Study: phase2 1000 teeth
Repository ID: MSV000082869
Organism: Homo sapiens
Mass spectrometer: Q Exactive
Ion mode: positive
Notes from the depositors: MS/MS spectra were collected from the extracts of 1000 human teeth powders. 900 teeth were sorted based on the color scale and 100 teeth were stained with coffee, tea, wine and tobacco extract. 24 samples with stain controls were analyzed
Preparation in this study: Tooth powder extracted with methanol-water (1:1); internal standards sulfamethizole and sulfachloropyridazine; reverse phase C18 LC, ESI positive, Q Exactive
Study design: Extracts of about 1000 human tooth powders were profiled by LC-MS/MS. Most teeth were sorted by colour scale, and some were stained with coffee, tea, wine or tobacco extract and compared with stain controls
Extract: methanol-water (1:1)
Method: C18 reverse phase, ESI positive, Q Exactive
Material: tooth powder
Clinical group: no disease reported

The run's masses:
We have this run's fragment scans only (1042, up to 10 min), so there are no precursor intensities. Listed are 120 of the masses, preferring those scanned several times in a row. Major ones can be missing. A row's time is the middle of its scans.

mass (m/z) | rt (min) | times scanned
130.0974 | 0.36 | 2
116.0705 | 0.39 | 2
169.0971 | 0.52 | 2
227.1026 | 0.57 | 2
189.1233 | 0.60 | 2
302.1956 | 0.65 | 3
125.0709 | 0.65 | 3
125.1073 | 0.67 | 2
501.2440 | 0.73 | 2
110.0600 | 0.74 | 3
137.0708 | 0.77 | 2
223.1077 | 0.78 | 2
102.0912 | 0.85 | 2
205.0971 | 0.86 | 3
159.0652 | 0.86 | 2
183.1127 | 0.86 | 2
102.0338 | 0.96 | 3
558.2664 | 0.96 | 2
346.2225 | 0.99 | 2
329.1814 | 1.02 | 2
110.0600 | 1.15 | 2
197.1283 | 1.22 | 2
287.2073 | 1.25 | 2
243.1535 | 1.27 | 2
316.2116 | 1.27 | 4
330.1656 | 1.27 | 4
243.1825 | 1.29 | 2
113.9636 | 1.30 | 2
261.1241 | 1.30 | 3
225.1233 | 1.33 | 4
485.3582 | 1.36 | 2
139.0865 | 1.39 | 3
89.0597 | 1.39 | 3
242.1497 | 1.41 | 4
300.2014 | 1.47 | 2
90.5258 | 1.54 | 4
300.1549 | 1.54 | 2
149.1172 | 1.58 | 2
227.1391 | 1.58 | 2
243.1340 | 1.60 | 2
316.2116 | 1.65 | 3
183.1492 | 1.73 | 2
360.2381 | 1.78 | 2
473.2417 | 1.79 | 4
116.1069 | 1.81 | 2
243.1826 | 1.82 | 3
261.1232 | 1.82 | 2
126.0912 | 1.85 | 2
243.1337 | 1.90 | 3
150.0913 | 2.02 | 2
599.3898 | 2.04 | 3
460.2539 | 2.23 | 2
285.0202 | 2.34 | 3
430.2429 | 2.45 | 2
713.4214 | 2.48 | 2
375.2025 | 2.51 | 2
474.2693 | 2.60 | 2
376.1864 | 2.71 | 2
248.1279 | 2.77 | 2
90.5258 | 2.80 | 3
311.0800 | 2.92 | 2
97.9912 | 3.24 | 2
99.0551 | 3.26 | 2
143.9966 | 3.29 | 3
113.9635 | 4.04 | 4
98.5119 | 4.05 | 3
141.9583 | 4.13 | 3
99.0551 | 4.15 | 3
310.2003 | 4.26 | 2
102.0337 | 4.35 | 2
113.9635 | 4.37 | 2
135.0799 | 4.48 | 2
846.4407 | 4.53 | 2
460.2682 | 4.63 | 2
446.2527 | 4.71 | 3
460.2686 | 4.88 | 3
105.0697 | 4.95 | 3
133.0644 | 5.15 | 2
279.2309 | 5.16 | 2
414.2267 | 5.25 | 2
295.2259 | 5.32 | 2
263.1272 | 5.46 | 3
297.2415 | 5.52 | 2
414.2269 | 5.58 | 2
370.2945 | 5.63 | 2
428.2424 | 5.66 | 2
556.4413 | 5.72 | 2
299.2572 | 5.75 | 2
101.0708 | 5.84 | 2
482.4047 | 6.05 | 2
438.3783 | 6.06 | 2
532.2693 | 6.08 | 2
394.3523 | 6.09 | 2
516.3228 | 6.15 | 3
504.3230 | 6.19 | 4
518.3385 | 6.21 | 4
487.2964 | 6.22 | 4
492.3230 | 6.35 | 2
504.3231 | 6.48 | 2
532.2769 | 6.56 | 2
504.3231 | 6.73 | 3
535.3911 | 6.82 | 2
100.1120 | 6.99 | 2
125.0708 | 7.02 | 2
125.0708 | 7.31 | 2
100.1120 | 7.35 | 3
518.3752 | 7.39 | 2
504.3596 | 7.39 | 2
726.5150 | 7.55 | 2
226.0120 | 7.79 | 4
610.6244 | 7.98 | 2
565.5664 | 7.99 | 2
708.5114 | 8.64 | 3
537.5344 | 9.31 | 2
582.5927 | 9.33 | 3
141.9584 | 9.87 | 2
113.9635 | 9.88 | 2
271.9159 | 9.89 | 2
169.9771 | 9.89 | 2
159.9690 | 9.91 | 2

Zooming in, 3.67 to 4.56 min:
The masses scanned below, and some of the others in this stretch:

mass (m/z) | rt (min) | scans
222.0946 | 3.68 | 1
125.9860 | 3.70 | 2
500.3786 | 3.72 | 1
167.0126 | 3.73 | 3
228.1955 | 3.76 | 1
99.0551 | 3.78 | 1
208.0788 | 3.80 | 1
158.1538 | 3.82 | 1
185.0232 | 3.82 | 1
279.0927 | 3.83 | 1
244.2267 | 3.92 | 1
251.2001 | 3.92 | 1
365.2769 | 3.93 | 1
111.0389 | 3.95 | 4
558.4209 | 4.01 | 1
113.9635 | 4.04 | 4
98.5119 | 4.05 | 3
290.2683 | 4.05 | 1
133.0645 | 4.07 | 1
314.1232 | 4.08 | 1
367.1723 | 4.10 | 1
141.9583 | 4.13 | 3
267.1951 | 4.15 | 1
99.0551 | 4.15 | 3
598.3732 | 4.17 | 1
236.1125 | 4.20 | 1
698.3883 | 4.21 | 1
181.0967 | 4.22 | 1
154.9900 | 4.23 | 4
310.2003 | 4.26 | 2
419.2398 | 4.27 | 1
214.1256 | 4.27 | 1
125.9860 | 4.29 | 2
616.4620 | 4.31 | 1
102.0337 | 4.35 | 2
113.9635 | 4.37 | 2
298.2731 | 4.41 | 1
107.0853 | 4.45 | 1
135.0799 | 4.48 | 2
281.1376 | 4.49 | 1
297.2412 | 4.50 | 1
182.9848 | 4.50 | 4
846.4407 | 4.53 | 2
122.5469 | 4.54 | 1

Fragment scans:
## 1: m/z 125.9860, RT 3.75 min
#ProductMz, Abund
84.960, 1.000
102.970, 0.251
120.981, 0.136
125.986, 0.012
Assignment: Probably not a sample metabolite as such: calcium adduct ion, CaC3H4NO2+.

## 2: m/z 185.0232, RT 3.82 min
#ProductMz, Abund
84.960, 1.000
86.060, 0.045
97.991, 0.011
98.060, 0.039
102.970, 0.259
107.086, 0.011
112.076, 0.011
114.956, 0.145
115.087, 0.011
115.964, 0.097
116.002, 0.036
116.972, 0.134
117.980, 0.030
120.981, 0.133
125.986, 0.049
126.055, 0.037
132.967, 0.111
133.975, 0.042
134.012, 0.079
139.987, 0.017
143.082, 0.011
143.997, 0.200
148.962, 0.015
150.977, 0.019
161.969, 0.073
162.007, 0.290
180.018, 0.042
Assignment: Probably not a sample metabolite as such: calcium adduct ion, CaC5H9N2O3+.

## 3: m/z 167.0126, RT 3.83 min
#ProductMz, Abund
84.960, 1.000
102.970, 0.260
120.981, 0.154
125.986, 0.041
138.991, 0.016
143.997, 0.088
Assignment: Likely inorganic or metal-containing ion.

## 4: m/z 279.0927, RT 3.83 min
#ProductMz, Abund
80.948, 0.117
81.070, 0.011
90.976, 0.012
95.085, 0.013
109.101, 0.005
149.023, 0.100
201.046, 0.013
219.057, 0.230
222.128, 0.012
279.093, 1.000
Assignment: The ion is C18H16OP+.

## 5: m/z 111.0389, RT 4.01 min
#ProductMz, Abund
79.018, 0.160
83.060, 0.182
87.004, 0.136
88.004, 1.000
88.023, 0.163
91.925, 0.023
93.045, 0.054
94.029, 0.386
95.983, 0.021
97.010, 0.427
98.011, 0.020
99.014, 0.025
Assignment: Formula: undetermined. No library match.

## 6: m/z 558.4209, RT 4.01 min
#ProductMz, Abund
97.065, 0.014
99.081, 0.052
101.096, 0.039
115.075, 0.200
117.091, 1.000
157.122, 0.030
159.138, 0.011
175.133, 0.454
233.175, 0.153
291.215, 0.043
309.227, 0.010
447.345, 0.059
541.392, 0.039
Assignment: Tentatively PPG (9), CC(O)COC(C)COC(C)COC(C)COC(C)COC(C)COC(C)COC(C)COC(C)CO (C27H56O10, [M+NH4]+). Likely class: Organooxygen compounds.
Peaks: 291.215: C15H31O5+; 233.175: C12H25O4+; 175.133: C9H19O3+; 117.091: C6H13O2+; 115.075: C6H11O2+; 99.081: C6H11O+
Chance of each structure for C27H56O10 [M+NH4]+: PPG (9), CC(O)COC(C)COC(C)COC(C)COC(C)COC(C)COC(C)COC(C)COC(C)CO 0.67; not listed 0.33

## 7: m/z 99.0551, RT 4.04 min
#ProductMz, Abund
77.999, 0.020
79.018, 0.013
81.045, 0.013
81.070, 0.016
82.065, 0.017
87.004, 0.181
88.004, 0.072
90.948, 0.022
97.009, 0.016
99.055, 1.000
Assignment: Ion C4H7N2O+, likely [M+H]+ of C4H6N2O; structure open.

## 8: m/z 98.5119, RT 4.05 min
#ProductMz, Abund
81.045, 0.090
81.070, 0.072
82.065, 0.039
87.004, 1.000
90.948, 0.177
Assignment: Formula: undetermined. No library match.

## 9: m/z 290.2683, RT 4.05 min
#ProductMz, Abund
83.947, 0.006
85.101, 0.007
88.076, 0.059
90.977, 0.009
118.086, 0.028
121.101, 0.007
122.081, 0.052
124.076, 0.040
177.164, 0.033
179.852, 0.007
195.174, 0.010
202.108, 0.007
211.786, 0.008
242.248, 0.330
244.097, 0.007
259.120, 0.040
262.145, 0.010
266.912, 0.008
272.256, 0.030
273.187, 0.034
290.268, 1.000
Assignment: Ion C16H36NO3+, likely [M+H]+ of C16H35NO3; structure open. Likely class: Organonitrogen compounds.
Peaks: 290.268: precursor; 242.248: C15H32NO+ loss of CH4O2; 177.164: C13H21+; 122.081: C4H12NO3+ loss of C12H24; 118.086: C5H12NO2+ loss of C11H24O; 88.076: C4H10NO+
Chance of each structure for C16H35NO3 [M+H]+: N,N-bis(2-hydroxyethyl)dodecan-1-amine oxide, CCCCCCCCCCCC[N+]([O-])(CCO)CCO 0.46; not listed 0.54

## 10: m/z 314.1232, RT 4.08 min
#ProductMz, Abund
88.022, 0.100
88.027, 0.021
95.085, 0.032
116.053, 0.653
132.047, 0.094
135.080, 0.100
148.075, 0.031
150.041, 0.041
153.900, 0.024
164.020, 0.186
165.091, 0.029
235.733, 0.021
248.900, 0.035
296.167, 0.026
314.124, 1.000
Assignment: Tentative formulas, best first: C15H24NO2S2+ 0.09. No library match.

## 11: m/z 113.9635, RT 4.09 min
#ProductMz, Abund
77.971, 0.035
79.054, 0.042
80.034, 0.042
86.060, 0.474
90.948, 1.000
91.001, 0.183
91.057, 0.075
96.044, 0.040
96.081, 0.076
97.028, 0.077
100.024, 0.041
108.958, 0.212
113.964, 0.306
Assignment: Formula: undetermined. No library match.

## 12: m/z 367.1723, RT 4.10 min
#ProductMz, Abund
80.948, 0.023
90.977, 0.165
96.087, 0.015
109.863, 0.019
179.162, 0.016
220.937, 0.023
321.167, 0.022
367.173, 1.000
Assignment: Ion formula probably C17H28NaO7+. This ion alone may not settle the call.

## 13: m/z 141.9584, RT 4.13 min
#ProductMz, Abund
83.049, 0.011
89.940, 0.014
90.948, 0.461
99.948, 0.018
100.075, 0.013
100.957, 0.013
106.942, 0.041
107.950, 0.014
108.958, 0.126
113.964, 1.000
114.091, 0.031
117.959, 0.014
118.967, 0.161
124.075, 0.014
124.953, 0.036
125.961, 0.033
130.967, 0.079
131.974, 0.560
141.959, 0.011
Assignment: Likely inorganic or metal-containing ion.

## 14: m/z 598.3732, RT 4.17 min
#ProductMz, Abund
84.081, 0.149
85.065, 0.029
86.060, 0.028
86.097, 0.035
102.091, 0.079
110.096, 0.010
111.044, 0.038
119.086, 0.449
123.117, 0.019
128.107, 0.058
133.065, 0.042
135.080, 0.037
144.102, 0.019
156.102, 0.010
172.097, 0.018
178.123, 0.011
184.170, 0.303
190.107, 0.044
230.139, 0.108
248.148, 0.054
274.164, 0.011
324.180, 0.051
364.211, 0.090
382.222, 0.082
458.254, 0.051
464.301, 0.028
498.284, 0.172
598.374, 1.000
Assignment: Tentative formulas, best first: C35H52NO7+ 0.54. Under C35H52NO7+: fragment formulas: 498.284 C29H40NO6+, 464.301 C26H42NO6+, 458.254 C26H36NO6+, 382.222 C20H32NO6+, 364.211 C20H30NO5+, 324.180 C17H26NO5+, 248.148 C11H22NO5+, 230.139 C11H20NO4+, 190.107 C8H16NO4+, 184.170 C11H22NO+, 144.102 C7H14NO2+, 135.080 C9H11O+, 133.065 C9H9O+, 128.107 C7H14NO+, 123.117 C9H15+, 119.086 C9H11+, 111.044 C6H7O2+, 102.091 C5H12NO+, 86.097 C5H12N+, 86.060 C4H8NO+, 85.065 C5H9O+, 84.081 C5H10N+. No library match.

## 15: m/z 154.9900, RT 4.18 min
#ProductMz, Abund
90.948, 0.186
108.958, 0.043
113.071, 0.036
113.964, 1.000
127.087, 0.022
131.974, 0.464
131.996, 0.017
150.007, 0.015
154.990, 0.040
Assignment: Likely inorganic or metal-containing ion.

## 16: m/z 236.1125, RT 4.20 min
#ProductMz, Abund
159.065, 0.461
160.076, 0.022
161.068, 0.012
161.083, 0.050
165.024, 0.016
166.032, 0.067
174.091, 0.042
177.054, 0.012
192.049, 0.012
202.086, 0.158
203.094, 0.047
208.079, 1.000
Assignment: The ion is C9H18NO6+. This scan alone may not settle the call.

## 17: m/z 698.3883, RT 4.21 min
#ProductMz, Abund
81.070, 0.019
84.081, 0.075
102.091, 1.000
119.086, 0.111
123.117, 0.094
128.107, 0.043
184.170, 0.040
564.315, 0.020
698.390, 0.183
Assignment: Low-mass fragments fit 123.117 C9H15+, 119.086 C9H11+, 84.081 C5H10N+. Tentative formulas, best first: C39H56NO10+ 0.37. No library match.

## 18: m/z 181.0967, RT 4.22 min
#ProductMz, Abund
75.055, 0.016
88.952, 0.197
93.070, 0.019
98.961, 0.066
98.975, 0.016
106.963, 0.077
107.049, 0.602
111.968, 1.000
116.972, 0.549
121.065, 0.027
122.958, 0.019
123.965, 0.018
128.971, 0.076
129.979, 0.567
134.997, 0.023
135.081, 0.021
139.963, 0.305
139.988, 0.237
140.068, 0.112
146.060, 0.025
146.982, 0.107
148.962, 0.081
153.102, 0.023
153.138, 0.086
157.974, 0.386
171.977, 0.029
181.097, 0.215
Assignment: Ion formula probably C9H13N2O2+. Some main peaks are unassigned, so the spectrum may be mixed.

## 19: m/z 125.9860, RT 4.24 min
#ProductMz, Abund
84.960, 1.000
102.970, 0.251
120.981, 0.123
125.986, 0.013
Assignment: Probably not a sample metabolite as such: calcium adduct ion, CaC3H4NO2+.

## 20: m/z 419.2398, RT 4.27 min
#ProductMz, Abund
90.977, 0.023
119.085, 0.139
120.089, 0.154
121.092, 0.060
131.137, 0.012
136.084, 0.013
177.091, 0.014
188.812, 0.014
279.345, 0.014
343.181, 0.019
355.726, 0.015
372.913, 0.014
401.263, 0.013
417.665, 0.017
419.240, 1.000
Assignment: Ion formula probably C22H36NaO6+. This scan alone may not settle the call.

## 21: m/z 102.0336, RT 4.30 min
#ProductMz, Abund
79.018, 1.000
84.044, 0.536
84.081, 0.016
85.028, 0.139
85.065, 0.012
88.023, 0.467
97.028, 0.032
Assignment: Formula: undetermined. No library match.

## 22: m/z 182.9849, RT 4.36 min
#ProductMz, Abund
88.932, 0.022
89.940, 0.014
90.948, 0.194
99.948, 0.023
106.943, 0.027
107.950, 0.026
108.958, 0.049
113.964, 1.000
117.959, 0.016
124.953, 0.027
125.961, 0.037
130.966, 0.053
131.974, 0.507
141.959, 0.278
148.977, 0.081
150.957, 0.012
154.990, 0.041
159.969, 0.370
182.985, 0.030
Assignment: Probably not a sample metabolite as such: iron adduct ion, FeC5H7N2O2+.

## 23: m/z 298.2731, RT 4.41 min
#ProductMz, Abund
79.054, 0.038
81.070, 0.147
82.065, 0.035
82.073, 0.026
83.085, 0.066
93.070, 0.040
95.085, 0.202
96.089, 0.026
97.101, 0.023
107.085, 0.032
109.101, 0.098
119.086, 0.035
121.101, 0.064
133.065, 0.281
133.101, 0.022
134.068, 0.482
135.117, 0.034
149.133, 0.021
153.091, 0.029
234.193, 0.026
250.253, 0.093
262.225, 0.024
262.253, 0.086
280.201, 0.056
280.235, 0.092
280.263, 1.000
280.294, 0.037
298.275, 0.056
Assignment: Ion C18H36NO2+, likely [M+H]+ of C18H35NO2; structure open.
Peaks: 298.275: precursor; 280.263: C18H34NO+ loss of H2O; 262.253: C18H32N+ loss of 2 H2O; 250.253: C17H32N+ loss of CH4O2; 121.101: C9H13+; 109.101: C8H13+ loss of C10H23NO2; 95.085: C7H11+; 93.070: C7H9+; 83.085: C6H11+; 81.070: C6H9+

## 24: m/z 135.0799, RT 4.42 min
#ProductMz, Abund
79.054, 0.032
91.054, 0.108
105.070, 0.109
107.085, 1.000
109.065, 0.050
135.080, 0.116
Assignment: Ion C9H11O+, likely [M+H]+ of C9H10O; structure open.
Peaks: 135.080: precursor; 109.065: C7H9O+ loss of C2H2; 107.085: C8H11+ loss of CO; 105.070: C8H9+ loss of CH2O; 91.054: C7H7+ loss of C2H4O
Chance of each structure for C9H10O [M+H]+: 3,4-Dimethylbenzaldehyde, Cc1ccc(C=O)cc1C 0.15; 2,4-Dimethylbenzaldehyde, Cc1ccc(C=O)c(C)c1 0.07; 3,5-Dimethylbenzaldehyde, Cc1cc(C)cc(C=O)c1 0.04; not listed 0.74

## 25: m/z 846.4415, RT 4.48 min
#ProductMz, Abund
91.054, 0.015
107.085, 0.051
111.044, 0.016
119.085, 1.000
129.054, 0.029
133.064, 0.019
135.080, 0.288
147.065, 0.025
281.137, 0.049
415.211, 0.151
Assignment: [2M+NH4]+ of C24H30O6; a weak lead is Dimethyldibenzylidene sorbitol, Cc1ccc(C2OC3COC(c4ccc(C)c(C)c4)OC3C(C(O)CO)O2)cc1C or something close to it. This ion alone may not settle the call.
Peaks: 415.211: C24H31O6+; 281.137: C15H21O5+; 135.080: C9H11O+; 119.085: C9H11+; 107.085: C8H11+

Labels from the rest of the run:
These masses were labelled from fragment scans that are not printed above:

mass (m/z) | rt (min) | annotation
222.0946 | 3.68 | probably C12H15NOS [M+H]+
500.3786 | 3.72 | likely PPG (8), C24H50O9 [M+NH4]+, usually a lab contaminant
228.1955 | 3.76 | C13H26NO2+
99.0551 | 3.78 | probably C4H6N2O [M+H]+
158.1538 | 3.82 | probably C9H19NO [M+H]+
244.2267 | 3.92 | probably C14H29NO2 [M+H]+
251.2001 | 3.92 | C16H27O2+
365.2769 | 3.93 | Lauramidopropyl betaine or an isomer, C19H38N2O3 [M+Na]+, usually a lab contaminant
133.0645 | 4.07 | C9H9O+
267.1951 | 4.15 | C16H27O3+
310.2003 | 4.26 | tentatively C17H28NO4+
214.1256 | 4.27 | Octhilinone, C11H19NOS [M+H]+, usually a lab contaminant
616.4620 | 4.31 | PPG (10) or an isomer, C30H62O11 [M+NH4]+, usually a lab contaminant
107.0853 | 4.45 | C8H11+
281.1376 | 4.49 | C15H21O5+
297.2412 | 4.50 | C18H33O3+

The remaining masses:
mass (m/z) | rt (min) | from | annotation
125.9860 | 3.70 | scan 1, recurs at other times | probably a calcium adduct ion (perhaps background, or a peak's tail)
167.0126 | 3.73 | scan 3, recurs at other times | probably an inorganic or metal-containing ion (perhaps background, or a peak's tail)
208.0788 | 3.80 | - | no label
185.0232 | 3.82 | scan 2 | probably a calcium adduct ion
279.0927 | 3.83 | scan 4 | probably C18H16OP+
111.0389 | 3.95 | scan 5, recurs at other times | no label (perhaps background, or a peak's tail)
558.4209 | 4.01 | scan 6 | tentatively PPG (9), C27H56O10 [M+NH4]+, usually a lab contaminant
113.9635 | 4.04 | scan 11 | no label
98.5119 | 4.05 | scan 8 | no label
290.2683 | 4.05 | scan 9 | probably C16H35NO3 [M+H]+
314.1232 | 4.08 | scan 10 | no label
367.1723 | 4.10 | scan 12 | tentatively C17H28NaO7+
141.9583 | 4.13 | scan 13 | probably an inorganic or metal-containing ion
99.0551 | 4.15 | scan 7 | probably C4H6N2O [M+H]+
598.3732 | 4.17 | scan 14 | no label
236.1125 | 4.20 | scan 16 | probably C9H18NO6+
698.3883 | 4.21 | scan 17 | no label
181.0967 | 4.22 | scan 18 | tentatively C9H13N2O2+ (the spectrum may be mixed)
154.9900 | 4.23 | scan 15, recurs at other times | probably an inorganic or metal-containing ion (perhaps background, or a peak's tail)
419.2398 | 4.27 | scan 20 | tentatively C22H36NaO6+
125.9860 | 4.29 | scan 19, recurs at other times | probably a calcium adduct ion (perhaps background, or a peak's tail)
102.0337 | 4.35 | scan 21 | no label
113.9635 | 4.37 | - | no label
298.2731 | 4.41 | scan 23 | probably C18H35NO2 [M+H]+
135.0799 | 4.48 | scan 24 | probably C9H10O [M+H]+
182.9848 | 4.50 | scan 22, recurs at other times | probably an iron adduct ion (perhaps background, or a peak's tail)
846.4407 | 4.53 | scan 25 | tentatively Dimethyldibenzylidene sorbitol or an isomer, C24H30O6 [2M+NH4]+
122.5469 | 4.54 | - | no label